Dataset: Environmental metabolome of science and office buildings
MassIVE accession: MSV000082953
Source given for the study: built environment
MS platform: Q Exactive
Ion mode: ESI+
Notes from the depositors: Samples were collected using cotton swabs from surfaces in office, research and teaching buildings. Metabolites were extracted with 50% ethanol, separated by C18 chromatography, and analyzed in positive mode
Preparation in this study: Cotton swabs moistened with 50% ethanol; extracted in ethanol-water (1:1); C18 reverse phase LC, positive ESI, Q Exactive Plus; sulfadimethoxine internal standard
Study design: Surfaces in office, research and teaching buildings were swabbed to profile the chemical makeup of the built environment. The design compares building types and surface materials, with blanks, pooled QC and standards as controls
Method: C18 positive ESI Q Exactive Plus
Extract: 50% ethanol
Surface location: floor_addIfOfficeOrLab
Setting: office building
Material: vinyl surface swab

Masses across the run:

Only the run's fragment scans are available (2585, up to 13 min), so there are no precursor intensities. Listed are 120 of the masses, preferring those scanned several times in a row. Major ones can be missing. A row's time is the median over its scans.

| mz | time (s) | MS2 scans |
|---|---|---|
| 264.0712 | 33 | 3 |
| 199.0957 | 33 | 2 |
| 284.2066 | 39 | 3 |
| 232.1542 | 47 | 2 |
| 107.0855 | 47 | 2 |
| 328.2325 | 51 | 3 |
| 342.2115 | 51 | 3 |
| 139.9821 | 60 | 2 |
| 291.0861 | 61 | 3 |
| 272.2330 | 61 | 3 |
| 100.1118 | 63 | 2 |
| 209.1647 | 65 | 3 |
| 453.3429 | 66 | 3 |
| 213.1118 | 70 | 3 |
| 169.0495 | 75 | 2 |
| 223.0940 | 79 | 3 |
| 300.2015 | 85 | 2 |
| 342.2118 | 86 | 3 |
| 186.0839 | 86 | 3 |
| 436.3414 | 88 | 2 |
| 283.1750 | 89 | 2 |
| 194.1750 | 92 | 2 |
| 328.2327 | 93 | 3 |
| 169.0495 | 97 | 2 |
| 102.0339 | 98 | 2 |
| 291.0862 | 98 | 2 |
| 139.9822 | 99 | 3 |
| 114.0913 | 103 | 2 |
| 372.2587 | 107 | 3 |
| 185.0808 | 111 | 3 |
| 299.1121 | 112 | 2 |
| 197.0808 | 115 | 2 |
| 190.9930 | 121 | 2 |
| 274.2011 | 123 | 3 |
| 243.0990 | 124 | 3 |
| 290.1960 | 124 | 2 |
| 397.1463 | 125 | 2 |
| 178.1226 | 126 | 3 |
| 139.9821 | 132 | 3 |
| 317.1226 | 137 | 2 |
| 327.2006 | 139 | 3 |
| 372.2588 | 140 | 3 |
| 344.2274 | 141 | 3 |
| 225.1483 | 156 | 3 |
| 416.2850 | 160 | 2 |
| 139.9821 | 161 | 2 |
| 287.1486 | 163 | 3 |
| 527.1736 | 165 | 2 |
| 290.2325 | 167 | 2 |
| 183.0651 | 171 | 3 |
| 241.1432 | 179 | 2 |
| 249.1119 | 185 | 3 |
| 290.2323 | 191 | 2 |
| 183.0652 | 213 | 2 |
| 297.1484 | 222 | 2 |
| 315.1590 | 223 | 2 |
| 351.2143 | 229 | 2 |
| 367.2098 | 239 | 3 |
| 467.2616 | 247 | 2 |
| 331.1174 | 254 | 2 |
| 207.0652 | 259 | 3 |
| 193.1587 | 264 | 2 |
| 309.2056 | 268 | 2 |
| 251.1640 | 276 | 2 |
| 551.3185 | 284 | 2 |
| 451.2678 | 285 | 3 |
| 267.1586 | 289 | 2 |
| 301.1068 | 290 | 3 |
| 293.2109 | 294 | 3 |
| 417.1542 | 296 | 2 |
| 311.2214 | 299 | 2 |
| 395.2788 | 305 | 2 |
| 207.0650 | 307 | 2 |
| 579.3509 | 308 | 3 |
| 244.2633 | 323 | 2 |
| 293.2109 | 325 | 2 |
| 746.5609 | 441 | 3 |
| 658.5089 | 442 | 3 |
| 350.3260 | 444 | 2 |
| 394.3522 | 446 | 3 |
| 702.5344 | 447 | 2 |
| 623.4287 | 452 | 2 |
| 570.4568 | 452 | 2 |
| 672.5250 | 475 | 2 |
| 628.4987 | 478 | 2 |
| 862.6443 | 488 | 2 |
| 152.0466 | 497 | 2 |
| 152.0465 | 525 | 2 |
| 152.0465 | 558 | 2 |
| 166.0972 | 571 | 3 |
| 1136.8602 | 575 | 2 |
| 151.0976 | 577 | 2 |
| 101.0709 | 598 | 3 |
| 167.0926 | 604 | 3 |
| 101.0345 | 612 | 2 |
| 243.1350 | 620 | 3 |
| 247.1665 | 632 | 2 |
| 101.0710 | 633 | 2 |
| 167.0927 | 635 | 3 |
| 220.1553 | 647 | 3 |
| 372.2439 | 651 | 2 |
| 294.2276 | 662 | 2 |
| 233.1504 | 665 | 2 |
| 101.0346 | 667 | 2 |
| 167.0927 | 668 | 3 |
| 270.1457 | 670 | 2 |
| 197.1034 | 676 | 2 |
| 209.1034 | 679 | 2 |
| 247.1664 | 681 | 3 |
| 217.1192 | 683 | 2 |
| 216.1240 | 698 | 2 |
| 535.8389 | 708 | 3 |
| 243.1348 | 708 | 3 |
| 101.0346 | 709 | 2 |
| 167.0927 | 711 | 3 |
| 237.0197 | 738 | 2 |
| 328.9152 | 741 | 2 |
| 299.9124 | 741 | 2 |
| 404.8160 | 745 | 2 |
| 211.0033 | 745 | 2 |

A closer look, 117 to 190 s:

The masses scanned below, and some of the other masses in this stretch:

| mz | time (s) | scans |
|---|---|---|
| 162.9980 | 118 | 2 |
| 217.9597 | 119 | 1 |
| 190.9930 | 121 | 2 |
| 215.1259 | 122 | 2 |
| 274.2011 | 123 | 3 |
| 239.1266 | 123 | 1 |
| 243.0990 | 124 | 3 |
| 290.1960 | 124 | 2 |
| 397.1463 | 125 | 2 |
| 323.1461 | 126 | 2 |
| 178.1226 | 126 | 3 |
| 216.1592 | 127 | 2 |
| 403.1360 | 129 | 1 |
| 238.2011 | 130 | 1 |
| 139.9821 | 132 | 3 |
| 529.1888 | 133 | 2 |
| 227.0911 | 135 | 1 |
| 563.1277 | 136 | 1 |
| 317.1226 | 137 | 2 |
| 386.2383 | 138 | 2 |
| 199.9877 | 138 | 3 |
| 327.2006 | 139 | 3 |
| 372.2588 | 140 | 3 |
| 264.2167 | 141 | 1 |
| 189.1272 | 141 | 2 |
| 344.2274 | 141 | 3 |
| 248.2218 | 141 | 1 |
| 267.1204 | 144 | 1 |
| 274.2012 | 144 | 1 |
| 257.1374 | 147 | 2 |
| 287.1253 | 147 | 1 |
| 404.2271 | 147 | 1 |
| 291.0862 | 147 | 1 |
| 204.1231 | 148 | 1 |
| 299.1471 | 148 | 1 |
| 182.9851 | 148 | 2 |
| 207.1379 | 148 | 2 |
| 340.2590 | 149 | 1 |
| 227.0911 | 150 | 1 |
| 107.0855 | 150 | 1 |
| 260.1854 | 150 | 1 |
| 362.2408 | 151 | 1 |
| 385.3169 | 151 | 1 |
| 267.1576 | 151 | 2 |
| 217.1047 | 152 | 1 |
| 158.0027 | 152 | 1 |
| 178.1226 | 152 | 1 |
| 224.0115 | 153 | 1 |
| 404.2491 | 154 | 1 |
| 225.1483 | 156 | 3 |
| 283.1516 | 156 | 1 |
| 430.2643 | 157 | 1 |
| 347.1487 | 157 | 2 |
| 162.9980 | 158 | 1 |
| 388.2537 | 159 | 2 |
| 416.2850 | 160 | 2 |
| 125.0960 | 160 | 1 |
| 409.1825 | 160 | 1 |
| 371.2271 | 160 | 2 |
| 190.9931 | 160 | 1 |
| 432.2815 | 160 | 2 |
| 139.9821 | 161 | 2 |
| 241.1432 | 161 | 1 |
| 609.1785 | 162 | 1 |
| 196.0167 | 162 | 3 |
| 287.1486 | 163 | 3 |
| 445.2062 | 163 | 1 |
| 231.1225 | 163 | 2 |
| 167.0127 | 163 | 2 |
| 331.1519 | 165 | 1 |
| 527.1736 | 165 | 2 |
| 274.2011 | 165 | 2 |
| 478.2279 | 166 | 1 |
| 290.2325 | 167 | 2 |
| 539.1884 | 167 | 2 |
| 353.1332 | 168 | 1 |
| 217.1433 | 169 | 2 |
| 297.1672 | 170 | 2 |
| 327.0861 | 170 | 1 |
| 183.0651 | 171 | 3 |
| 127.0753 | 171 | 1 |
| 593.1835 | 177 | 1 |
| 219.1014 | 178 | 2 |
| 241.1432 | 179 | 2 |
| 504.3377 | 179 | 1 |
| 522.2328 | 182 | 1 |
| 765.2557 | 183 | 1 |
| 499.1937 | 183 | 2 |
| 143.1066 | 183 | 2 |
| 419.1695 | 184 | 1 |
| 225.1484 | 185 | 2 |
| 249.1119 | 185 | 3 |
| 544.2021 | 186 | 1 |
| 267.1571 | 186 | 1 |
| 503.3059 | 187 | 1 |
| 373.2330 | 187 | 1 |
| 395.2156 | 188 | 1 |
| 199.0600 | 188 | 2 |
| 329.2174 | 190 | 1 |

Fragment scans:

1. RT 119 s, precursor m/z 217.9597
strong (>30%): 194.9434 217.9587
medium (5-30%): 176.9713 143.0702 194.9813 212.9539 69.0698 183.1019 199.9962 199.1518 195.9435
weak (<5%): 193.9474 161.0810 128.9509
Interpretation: Likely inorganic or metal-containing ion. A better scan would help confirm this. (p = 0.78)

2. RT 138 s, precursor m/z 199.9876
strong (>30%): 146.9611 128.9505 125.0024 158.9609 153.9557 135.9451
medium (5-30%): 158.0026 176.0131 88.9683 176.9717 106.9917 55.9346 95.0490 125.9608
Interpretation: Probably not a sample metabolite as such: iron adduct ion, FeC5H8N2O3+. (p = 0.95)

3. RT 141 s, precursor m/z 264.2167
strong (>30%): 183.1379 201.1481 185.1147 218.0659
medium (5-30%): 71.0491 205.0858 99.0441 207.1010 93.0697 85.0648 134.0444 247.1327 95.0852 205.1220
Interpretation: Best ion formula, uncertain: C13H30NO4+. (p = 0.75).
Annotated peaks: 201.1481: C11H21O3+; 183.1379: C11H19O2+; 99.0441: C5H7O2+; 95.0852: C7H11+; 93.0697: C7H9+; 85.0648: C5H9O+; 71.0491: C4H7O+

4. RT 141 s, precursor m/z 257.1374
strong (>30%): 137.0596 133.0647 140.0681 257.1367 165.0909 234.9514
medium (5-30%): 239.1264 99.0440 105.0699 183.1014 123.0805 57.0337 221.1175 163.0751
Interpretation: Best ion formula, uncertain: C13H21O5+. (p = 0.57).
Structure candidates for C13H20O5 [M+H]+, most likely first: 42% 2-[4-(3-Hydroxypropyl)-2-methoxyphenoxy]-1,3-propanediol, COc1cc(CCCO)ccc1OC(CO)CO; 58% other
Annotated peaks: 257.1367: C13H21O5+ (precursor); 221.1175: C13H17O3+; 183.1014: C10H15O3+; 165.0909: C10H13O2+; 163.0751: C10H11O2+; 137.0596: C8H9O2+; 133.0647: C9H9O+; 123.0805: C8H11O+; 105.0699: C8H9+; 99.0440: C5H7O2+; 57.0337: C3H5O+

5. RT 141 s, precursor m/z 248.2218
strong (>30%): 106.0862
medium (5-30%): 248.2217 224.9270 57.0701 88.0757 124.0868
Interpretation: C13H30NO3+; most likely C13H29NO3 as [M+H]+. No structure assigned. (p = 0.81). Likely class: Organonitrogen compounds.
Annotated peaks: 248.2217: C13H30NO3+ (precursor); 106.0862: C4H12NO2+; 88.0757: C4H10NO+; 57.0701: C4H9+

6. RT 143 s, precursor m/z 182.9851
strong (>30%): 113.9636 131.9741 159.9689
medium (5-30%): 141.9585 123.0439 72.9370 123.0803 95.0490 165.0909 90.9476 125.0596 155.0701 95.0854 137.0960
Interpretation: Probably not a sample metabolite as such: iron adduct ion, FeC5H7N2O2+. A better scan would help confirm this. (p = 0.92)

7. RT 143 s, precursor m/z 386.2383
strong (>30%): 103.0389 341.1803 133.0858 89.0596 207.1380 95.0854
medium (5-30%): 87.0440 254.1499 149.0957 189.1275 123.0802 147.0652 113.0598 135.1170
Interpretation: C16H36NO9+; most likely C16H32O9 as [M+NH4]+. No structure assigned. (p = 0.84).
Structure candidates for C16H32O9 [M+NH4]+, most likely first: 15% CCOC(=O)COCCOCCOCCOCCOCCOCCO; 85% other
Annotated peaks: 341.1803: C14H29O9+; 207.1380: C13H19O2+; 189.1275: C13H17O+; 149.0957: C10H13O+; 147.0652: C6H11O4+; 135.1170: C10H15+; 133.0858: C6H13O3+; 123.0802: C8H11O+; 113.0598: C6H9O2+; 103.0389: C4H7O3+; 95.0854: C7H11+; 89.0596: C4H9O2+; 87.0440: C4H7O2+

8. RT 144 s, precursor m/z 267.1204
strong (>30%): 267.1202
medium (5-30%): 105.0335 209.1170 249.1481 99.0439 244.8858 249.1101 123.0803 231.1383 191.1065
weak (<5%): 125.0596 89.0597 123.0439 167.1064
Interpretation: C12H20NaO5+; most likely C12H20O5 as [M+Na]+. No structure assigned. A better scan would help confirm this. (p = 0.75).
Annotated peaks: 267.1202: C12H20NaO5+ (precursor); 249.1101: C12H18NaO4+; 209.1170: C12H17O3+; 191.1065: C12H15O2+; 167.1064: C10H15O2+; 125.0596: C7H9O2+; 123.0803: C8H11O+; 123.0439: C7H7O2+; 105.0335: C7H5O+; 99.0439: C5H7O2+; 89.0597: C4H9O2+

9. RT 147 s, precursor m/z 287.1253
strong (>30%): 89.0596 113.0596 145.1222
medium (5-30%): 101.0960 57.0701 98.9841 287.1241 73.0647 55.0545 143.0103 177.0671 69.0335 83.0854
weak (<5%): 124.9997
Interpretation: C10H24O7P+; most likely C10H23O7P as [M+H]+. No structure assigned. (p = 0.90).
Structure candidates for C10H23O7P [M+H]+, most likely first: 9% CCCCOCCOCCOP(=O)(O)OCCO (in silico); 6% 2-[2-(2-butoxyethoxy)ethoxy]ethyl dihydrogen phosphate, CCCCOCCOCCOCCOP(=O)(O)O (in silico); 85% other
Annotated peaks: 287.1241: C10H24O7P+ (precursor); 177.0671: C7H14O3P+; 145.1222: C8H17O2+; 143.0103: C2H8O5P+; 124.9997: C2H6O4P+; 113.0596: C6H9O2+; 101.0960: C6H13O+; 98.9841: H4O4P+; 89.0596: C4H9O2+; 83.0854: C6H11+; 73.0647: C4H9O+; 69.0335: C4H5O+; 57.0701: C4H9+; 55.0545: C4H7+

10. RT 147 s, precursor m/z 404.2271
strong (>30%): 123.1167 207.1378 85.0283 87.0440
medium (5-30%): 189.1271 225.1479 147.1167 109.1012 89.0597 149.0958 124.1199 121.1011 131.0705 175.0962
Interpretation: Tentatively CC(=O)C=C(O)C1=C(C)CC(OC2OC(CO)C(O)C(O)C2O)CC1(C)C or a related isomer (C19H30O8, [M+NH4]+). (p = 0.51). Likely class: Prenol lipids.
Structure candidates for C19H30O8 [M+NH4]+, most likely first: 30% CC(=O)C=C(O)C1=C(C)CC(OC2OC(CO)C(O)C(O)C2O)CC1(C)C; 5% CC(=O)C=CC12OC1(C)CC(OC1OC(CO)C(O)C(O)C1O)CC2(C)C; 4% Citroside A, CC(=O)C=C=C1C(C)(C)CC(O)CC1(C)OC1OC(CO)C(O)C(O)C1O; 61% other
Annotated peaks: 225.1479: C13H21O3+; 207.1378: C13H19O2+; 189.1271: C13H17O+; 175.0962: C8H15O4+; 149.0958: C10H13O+; 147.1167: C11H15+; 131.0705: C6H11O3+; 123.1167: C9H15+; 121.1011: C9H13+; 109.1012: C8H13+; 89.0597: C4H9O2+; 87.0440: C4H7O2+; 85.0283: C4H5O2+

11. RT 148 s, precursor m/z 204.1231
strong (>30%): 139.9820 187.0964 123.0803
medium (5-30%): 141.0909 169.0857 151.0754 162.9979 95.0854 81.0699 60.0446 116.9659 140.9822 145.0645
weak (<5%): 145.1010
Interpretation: C9H18NO4+; most likely C9H14O4 as [M+NH4]+. No structure assigned. (p = 0.98).
Annotated peaks: 187.0964: C9H15O4+; 169.0857: C9H13O3+; 151.0754: C9H11O2+; 141.0909: C8H13O2+; 123.0803: C8H11O+; 95.0854: C7H11+; 81.0699: C6H9+

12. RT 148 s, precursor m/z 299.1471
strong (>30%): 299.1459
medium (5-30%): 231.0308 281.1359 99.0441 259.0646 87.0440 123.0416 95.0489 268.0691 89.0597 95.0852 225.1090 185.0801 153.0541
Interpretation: Losses from the precursor: H2O to 281.1359. Fragments with one fitting formula: 153.0541 C8H9O3+, 99.0441 C5H7O2+, 95.0852 C7H11+, 95.0489 C6H7O+, 89.0597 C4H9O2+, 87.0440 C4H7O2+. Often a marker: 89.0597 (polyethylene glycol unit); isomers are possible.

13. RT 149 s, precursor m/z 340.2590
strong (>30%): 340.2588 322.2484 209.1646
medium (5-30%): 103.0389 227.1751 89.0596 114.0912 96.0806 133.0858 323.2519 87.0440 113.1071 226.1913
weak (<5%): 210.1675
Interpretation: C18H34N3O3+; most likely C18H33N3O3 as [M+H]+. No structure assigned. (p = 0.90).
Structure candidates, most likely first: 47% O=C1CCCCCNC(=O)CCCCCNC(=O)CCCCCN1 as [M+H]+; 9% 6-[6-(6-aminohexanoylamino)hexanoylamino]hexanoic acid, NCCCCCC(=O)NCCCCCC(=O)NCCCCCC(=O)O as [M+H-H2O]+; 44% other
Annotated peaks: 340.2588: C18H34N3O3+ (precursor); 322.2484: C18H32N3O2+; 227.1751: C12H23N2O2+; 226.1913: C12H24N3O+; 209.1646: C12H21N2O+; 114.0912: C6H12NO+; 113.1071: C6H13N2+; 103.0389: C4H7O3+; 96.0806: C6H10N+; 87.0440: C4H7O2+

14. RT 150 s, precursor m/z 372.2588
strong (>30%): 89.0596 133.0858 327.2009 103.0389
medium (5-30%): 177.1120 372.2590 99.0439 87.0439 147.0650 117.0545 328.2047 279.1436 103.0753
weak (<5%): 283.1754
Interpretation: C16H38NO8+; most likely C16H34O8 as [M+NH4]+. No structure assigned. (p = 0.83).
Structure candidates for C16H34O8 [M+NH4]+, most likely first: 13% CCOCCOCCOCCOCCOCCOCCOCCO; 87% other
Annotated peaks: 372.2590: C16H38NO8+ (precursor); 327.2009: C14H31O8+; 283.1754: C12H27O7+; 177.1120: C8H17O4+; 147.0650: C6H11O4+; 133.0858: C6H13O3+; 117.0545: C5H9O3+; 103.0753: C5H11O2+; 103.0389: C4H7O3+; 99.0439: C5H7O2+; 89.0596: C4H9O2+; 87.0439: C4H7O2+

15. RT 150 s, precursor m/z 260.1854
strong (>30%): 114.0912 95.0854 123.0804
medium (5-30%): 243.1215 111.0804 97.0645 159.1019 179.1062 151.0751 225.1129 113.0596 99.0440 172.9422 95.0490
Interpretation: Best ion formula, uncertain: C13H26NO4+. (p = 0.78).
Annotated peaks: 179.1062: C11H15O2+; 159.1019: C8H15O3+; 123.0804: C8H11O+; 113.0596: C6H9O2+; 111.0804: C7H11O+; 99.0440: C5H7O2+; 97.0645: C6H9O+; 95.0854: C7H11+; 95.0490: C6H7O+

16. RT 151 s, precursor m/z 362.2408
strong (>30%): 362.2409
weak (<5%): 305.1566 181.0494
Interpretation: Appears at about the same time as scan 13, and together they fit one molecule, C18H33N3O3, as [M+H]+ there and [M+Na]+ here. So this ion is probably C18H33N3NaO3+.

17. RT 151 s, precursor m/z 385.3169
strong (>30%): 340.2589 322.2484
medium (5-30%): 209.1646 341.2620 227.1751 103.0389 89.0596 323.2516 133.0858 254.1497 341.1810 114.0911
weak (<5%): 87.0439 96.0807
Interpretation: Losses from the precursor: C2H7N to 340.2589. Fragments with one fitting formula: 133.0858 C6H13O3+, 114.0911 C6H12NO+, 103.0389 C4H7O3+, 89.0596 C4H9O2+. Candidate ion formulas, none certain: C20H41N4O3+ 0.34.

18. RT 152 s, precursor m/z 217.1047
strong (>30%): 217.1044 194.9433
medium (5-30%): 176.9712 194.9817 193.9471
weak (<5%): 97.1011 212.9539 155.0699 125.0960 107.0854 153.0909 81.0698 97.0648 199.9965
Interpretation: Fragments with one fitting formula: 155.0699 C8H11O3+, 107.0854 C8H11+, 81.0698 C6H9+.

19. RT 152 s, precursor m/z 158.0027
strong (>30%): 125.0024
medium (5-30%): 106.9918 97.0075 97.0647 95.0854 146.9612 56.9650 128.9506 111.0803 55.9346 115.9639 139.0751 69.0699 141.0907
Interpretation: No confident match or formula.

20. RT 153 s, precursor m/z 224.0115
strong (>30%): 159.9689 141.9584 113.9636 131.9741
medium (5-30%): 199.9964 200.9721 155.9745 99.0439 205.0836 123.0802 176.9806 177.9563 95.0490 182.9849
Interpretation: Probably not a sample metabolite as such: iron adduct ion, FeC7H10N3O2+. (p = 0.86)

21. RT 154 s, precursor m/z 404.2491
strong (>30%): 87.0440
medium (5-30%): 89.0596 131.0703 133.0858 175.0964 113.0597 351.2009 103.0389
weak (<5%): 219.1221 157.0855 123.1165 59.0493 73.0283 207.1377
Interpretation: Best ion formula, uncertain: C16H38NO10+. Another ion of the same compound would help confirm this. (p = 0.80).
Annotated peaks: 351.2009: C16H31O8+; 219.1221: C10H19O5+; 207.1377: C13H19O2+; 175.0964: C8H15O4+; 157.0855: C8H13O3+; 133.0858: C6H13O3+; 131.0703: C6H11O3+; 123.1165: C9H15+; 113.0597: C6H9O2+; 103.0389: C4H7O3+; 89.0596: C4H9O2+; 87.0440: C4H7O2+; 73.0283: C3H5O2+; 59.0493: C3H7O+

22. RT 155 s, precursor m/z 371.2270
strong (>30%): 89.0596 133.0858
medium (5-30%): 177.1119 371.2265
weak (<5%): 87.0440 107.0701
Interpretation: Octaethylene glycol, OCCOCCOCCOCCOCCOCCOCCOCCO; C16H34O9, [M+H]+. No standard was run. (p = 0.92).
Structure candidates for C16H34O9 [M+H]+, most likely first: 92% Octaethylene glycol, OCCOCCOCCOCCOCCOCCOCCOCCO; 8% other
Annotated peaks: 371.2265: C16H35O9+ (precursor); 177.1119: C8H17O4+ from *CCOCCOCCOCCO; 133.0858: C6H13O3+ from *CCOCCOCCO; 89.0596: C4H9O2+ from *CCOCCO

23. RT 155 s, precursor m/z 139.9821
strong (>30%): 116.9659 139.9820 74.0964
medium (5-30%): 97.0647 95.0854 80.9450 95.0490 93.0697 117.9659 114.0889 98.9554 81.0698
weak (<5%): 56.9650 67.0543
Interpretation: Likely inorganic or metal-containing ion. A better scan would help confirm this. (p = 0.78)

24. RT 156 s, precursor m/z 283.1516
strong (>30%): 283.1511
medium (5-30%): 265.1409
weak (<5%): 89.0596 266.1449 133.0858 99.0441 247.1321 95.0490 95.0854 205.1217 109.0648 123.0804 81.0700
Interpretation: C13H24NaO5+; most likely C13H24O5 as [M+Na]+. No structure assigned. (p = 0.79).
Annotated peaks: 283.1511: C13H24NaO5+ (precursor); 265.1409: C13H22NaO4+; 133.0858: C6H13O3+; 99.0441: C5H7O2+; 95.0490: C6H7O+; 89.0596: C4H9O2+

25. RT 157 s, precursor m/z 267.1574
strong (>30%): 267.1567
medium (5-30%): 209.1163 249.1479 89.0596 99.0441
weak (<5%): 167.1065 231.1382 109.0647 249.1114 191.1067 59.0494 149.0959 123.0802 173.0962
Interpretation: Best ion formula, uncertain: C13H24NaO4+. The call may need more than this one scan. (p = 0.53).
Annotated peaks: 267.1567: C13H24NaO4+ (precursor); 167.1065: C10H15O2+; 149.0959: C10H13O+; 123.0802: C8H11O+; 109.0647: C7H9O+; 99.0441: C5H7O2+; 89.0596: C4H9O2+; 59.0494: C3H7O+

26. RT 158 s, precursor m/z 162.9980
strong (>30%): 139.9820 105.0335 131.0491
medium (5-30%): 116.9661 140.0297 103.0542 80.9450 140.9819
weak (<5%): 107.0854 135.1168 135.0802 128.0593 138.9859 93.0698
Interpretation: Likely inorganic or metal-containing ion. A better scan would help confirm this. (p = 0.78)

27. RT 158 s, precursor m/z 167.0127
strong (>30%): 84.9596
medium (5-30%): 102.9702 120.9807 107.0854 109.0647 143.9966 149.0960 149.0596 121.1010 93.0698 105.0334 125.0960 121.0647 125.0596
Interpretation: Likely inorganic or metal-containing ion. A better scan would help confirm this. (p = 0.78)

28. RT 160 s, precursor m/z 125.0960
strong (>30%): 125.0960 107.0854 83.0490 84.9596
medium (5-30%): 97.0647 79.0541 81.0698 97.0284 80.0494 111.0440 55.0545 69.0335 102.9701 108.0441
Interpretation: C8H13O+; most likely C8H12O as [M+H]+. No structure assigned. (p = 0.73).
Annotated peaks: 125.0960: C8H13O+ (precursor); 107.0854: C8H11+; 97.0647: C6H9O+; 83.0490: C5H7O+; 81.0698: C6H9+; 79.0541: C6H7+; 69.0335: C4H5O+; 55.0545: C4H7+

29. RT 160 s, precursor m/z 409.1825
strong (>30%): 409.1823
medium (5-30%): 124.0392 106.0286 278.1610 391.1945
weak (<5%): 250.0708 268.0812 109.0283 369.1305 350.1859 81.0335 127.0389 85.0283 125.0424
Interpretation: Elutes with scan 22, and together they fit one molecule, C16H34O9, as [M+H]+ there and [M+K]+ here. That would make the ion C16H34KO9+.

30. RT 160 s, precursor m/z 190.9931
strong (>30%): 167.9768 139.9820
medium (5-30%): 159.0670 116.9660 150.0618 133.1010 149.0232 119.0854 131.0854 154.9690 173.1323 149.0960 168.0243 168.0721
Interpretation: Likely inorganic or metal-containing ion. (p = 0.80)

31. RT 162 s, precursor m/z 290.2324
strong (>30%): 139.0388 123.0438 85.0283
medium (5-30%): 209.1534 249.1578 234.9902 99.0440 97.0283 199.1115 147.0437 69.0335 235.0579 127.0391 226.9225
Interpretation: Best ion formula, uncertain: C15H32NO4+.

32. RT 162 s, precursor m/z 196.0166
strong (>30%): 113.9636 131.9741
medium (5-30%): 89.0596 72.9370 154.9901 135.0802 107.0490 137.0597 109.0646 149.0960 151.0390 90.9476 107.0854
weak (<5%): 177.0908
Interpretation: Probably not a sample metabolite as such: iron adduct ion, FeC6H10N3O+. (p = 0.73)

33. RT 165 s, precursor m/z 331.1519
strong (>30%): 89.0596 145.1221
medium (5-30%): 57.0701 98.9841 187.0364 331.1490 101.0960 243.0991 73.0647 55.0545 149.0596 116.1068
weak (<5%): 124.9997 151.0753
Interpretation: C12H28O8P+; most likely C12H27O8P as [M+H]+. No structure assigned. (p = 0.90). Likely class: Organic phosphoric acids and derivatives.
Structure candidates for C12H27O8P [M+H]+, most likely first: 21% CCCCOCCOCCOP(=O)(O)OCCOCCO (in silico); 79% other
Annotated peaks: 331.1490: C12H28O8P+ (precursor); 243.0991: C8H20O6P+; 187.0364: C4H12O6P+; 149.0596: C9H9O2+; 145.1221: C8H17O2+; 124.9997: C2H6O4P+; 101.0960: C6H13O+; 98.9841: H4O4P+; 89.0596: C4H9O2+; 73.0647: C4H9O+; 57.0701: C4H9+; 55.0545: C4H7+

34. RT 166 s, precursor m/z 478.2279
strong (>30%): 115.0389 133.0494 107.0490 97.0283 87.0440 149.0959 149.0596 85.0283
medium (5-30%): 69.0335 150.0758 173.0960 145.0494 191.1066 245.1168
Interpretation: The ion is C21H36NO11+. (p = 1.00). Likely class: Fatty Acyls.
Annotated peaks: 245.1168: C15H17O3+; 191.1066: C12H15O2+; 173.0960: C12H13O+; 150.0758: C5H12NO4+; 149.0959: C10H13O+; 149.0596: C9H9O2+; 145.0494: C6H9O4+; 133.0494: C5H9O4+; 115.0389: C5H7O3+; 107.0490: C7H7O+; 97.0283: C5H5O2+; 87.0440: C4H7O2+; 85.0283: C4H5O2+; 69.0335: C4H5O+

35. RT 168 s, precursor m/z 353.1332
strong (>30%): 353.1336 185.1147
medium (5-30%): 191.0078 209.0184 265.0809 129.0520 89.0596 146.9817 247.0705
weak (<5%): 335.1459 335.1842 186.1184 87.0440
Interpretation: Appears at about the same time as scan 33, and the two masses fit one molecule, C12H27O8P, as [M+H]+ there and [M+Na]+ here. Tentatively CCCCOCCOCCOCCOCCOP(=O)(O)O or a related isomer (C12H27O8P, [M+Na]+). (p = 0.50).
Annotated peaks: 353.1336: C12H27NaO8P+ (precursor); 265.0809: C8H19NaO6P+; 247.0705: C8H17NaO5P+; 209.0184: C4H11NaO6P+; 191.0078: C4H9NaO5P+; 185.1147: C8H18NaO3+; 146.9817: C2H5NaO4P+; 129.0520: C4H10NaO3+; 89.0596: C4H9O2+

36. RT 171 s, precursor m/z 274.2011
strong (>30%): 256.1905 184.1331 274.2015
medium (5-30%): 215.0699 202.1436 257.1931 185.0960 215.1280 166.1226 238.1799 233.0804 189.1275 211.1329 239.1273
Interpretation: The ion is C14H28NO4+. (p = 0.99).
Annotated peaks: 274.2015: C14H28NO4+ (precursor); 256.1905: C14H26NO3+; 238.1799: C14H24NO2+; 215.1280: C11H19O4+; 211.1329: C12H19O3+; 202.1436: C10H20NO3+; 189.1275: C13H17O+; 184.1331: C10H18NO2+

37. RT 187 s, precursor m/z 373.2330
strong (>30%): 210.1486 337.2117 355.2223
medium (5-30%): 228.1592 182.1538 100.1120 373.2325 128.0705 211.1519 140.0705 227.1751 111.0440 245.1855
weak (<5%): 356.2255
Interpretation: Likely O=C(O)CCCCC(=O)NCCCCCCNC(=O)CCCCC(=O)O (C18H32N2O6, [M+H]+). (p = 0.76).
Structure candidates for C18H32N2O6 [M+H]+, most likely first: 76% O=C(O)CCCCC(=O)NCCCCCCNC(=O)CCCCC(=O)O; 24% other
Annotated peaks: 373.2325: C18H33N2O6+ (precursor); 355.2223: C18H31N2O5+; 337.2117: C18H29N2O4+; 245.1855: C12H25N2O3+ from *NCCCCCCNC(=O)CCCCC(=O)O; 228.1592: C12H22NO3+ from *CCCCCCNC(=O)CCCCC(=O)O; 227.1751: C12H23N2O2+; 210.1486: C12H20NO2+; 182.1538: C11H20NO+; 140.0705: C7H10NO2+; 128.0705: C6H10NO2+; 111.0440: C6H7O2+; 100.1120: C6H14N+

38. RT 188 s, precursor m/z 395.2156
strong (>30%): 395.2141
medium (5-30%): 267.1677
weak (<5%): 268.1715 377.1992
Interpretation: Appears at about the same time as scan 37, and the two masses fit one molecule, C18H32N2O6, as [M+H]+ there and [M+Na]+ here. So this ion is probably C18H32N2NaO6+.
Structure candidates for C18H32N2O6 [M+Na]+, most likely first: 20% O=C(O)CCCCC(=O)NCCCCCCNC(=O)CCCCC(=O)O; 80% other
Annotated peaks: 395.2141: C18H32N2NaO6+ (precursor); 267.1677: C12H24N2NaO3+

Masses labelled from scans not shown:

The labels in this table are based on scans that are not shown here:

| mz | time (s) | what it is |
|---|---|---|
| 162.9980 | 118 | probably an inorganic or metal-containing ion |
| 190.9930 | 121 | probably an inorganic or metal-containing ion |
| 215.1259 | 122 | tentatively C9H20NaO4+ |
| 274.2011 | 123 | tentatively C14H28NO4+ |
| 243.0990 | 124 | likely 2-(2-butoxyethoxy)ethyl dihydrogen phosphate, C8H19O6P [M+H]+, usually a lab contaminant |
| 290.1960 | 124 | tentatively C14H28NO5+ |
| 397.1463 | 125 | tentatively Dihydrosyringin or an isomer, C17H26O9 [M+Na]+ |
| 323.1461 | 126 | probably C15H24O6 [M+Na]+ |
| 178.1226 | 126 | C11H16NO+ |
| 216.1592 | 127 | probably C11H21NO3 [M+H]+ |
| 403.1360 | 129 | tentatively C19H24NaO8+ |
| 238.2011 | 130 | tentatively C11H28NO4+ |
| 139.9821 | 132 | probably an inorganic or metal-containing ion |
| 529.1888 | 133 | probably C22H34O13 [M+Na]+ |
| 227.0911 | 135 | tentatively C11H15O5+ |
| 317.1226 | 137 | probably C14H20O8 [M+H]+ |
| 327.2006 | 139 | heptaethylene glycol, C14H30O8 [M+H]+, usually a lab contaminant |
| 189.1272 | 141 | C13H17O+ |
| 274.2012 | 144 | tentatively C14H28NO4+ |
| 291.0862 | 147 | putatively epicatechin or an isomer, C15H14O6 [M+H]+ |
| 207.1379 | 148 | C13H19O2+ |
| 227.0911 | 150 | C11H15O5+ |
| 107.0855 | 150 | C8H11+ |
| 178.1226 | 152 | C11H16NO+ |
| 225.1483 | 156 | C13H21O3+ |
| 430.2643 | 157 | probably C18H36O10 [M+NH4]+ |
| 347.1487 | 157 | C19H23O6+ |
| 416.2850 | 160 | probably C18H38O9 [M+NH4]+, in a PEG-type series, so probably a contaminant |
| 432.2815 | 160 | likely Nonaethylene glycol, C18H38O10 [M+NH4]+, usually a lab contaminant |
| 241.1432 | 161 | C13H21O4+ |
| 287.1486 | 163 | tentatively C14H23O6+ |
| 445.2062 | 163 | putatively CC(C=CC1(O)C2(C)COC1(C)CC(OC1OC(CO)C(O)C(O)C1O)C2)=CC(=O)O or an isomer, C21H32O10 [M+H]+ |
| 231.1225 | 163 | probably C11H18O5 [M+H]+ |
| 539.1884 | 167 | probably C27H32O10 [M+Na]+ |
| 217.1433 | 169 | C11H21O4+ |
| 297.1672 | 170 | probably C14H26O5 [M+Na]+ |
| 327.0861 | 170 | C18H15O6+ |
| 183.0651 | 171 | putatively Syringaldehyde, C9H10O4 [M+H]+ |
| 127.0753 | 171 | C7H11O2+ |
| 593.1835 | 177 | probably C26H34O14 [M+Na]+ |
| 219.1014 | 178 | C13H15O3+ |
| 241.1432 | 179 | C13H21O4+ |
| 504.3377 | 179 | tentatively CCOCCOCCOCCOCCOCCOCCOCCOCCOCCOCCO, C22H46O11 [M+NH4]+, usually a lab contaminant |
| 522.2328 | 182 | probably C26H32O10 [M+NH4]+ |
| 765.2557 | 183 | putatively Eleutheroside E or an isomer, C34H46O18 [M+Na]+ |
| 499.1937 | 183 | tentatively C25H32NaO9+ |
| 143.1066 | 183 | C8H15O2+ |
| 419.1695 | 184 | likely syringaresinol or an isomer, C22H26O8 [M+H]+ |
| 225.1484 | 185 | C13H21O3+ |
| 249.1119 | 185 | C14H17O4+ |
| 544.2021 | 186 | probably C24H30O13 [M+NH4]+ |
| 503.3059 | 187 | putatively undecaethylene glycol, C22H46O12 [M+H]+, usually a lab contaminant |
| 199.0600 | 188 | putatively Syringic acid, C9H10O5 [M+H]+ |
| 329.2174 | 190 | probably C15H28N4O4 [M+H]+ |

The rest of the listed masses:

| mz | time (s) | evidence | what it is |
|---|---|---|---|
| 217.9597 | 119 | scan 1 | probably an inorganic or metal-containing ion |
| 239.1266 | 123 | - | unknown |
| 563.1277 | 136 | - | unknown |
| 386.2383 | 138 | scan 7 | probably C16H32O9 [M+NH4]+ |
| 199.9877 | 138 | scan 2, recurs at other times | probably an iron adduct ion (perhaps background, or a peak's tail) |
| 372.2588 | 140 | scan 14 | probably C16H34O8 [M+NH4]+, in a PEG-type series, so probably a contaminant |
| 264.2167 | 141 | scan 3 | tentatively C13H30NO4+ |
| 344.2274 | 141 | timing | probably [M+NH4]+ of the molecule that gives 327.2006 (heptaethylene glycol), usually a lab contaminant |
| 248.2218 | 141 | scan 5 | probably C13H29NO3 [M+H]+ |
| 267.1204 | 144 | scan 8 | probably C12H20O5 [M+Na]+ |
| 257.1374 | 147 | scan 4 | tentatively C13H21O5+ |
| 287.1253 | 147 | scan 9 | probably C10H23O7P [M+H]+ |
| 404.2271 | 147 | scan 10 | tentatively CC(=O)C=C(O)C1=C(C)CC(OC2OC(CO)C(O)C(O)C2O)CC1(C)C or an isomer, C19H30O8 [M+NH4]+ |
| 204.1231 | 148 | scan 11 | probably C9H14O4 [M+NH4]+ |
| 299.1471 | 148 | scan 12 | unknown |
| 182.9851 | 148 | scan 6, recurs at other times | probably an iron adduct ion (perhaps background, or a peak's tail) |
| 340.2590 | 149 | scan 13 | probably C18H33N3O3 [M+H]+ |
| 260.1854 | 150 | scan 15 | tentatively C13H26NO4+ |
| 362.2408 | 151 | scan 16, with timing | probably [M+Na]+ of the molecule that gives 340.2590 (C18H33N3O3) |
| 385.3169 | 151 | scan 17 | unknown |
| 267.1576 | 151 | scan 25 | tentatively C13H24NaO4+ |
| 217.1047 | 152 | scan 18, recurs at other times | unknown (perhaps background, or a peak's tail) |
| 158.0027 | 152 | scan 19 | unknown |
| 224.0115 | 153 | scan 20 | probably an iron adduct ion |
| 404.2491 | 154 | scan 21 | tentatively C16H38NO10+ |
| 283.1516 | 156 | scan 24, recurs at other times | probably C13H24O5 [M+Na]+ (perhaps background, or a peak's tail) |
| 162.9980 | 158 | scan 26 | probably an inorganic or metal-containing ion |
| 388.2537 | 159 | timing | probably [M+NH4]+ of the molecule that gives 371.2271 (Octaethylene glycol), usually a lab contaminant |
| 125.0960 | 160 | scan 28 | probably C8H12O [M+H]+ |
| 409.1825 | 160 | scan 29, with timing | probably [M+K]+ of the molecule that gives 371.2271 (Octaethylene glycol), usually a lab contaminant |
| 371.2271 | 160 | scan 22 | Octaethylene glycol, C16H34O9 [M+H]+, usually a lab contaminant |
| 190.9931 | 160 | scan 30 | probably an inorganic or metal-containing ion |
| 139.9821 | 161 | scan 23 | probably an inorganic or metal-containing ion |
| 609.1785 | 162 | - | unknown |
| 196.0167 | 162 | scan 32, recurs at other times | probably an iron adduct ion (perhaps background, or a peak's tail) |
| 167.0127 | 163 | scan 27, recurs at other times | probably an inorganic or metal-containing ion (perhaps background, or a peak's tail) |
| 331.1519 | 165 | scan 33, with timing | probably [M+H]+ of the molecule that gives 353.1332 (tentatively CCCCOCCOCCOCCOCCOP(=O)(O)O or an isomer), usually a lab contaminant |
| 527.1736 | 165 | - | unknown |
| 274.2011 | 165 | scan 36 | C14H28NO4+ |
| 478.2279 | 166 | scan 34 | C21H36NO11+ |
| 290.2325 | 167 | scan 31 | tentatively C15H32NO4+ |
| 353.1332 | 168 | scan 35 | tentatively CCCCOCCOCCOCCOCCOP(=O)(O)O or an isomer, C12H27O8P [M+Na]+, usually a lab contaminant |
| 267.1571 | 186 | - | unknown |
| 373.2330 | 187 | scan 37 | likely O=C(O)CCCCC(=O)NCCCCCCNC(=O)CCCCC(=O)O, C18H32N2O6 [M+H]+, usually a lab contaminant |
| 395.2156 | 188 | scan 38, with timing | probably [M+Na]+ of the molecule that gives 373.2330 (likely O=C(O)CCCCC(=O)NCCCCCCNC(=O)CCCCC(=O)O), usually a lab contaminant |

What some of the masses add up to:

- At 139 s, 2 masses probably come from one molecule, heptaethylene glycol (C14H30O8), usually a lab contaminant: 327.2006 [M+H]+ and 344.2274 [M+NH4]+.
- At 149 s, 2 masses probably come from one molecule, C18H33N3O3: 340.2590 [M+H]+ and 362.2408 [M+Na]+.
- At 160 s, 3 masses probably come from one molecule, Octaethylene glycol (C16H34O9), usually a lab contaminant: 371.2271 [M+H]+, 388.2537 [M+NH4]+ and 409.1825 [M+K]+.
- At 168 s, 2 masses probably come from one molecule, tentatively CCCCOCCOCCOCCOCCOP(=O)(O)O or an isomer (C12H27O8P), usually a lab contaminant: 353.1332 [M+Na]+ and 331.1519 [M+H]+.
- At 187 s, 2 masses probably come from one molecule, likely O=C(O)CCCCC(=O)NCCCCCCNC(=O)CCCCC(=O)O (C18H32N2O6), usually a lab contaminant: 373.2330 [M+H]+ and 395.2156 [M+Na]+.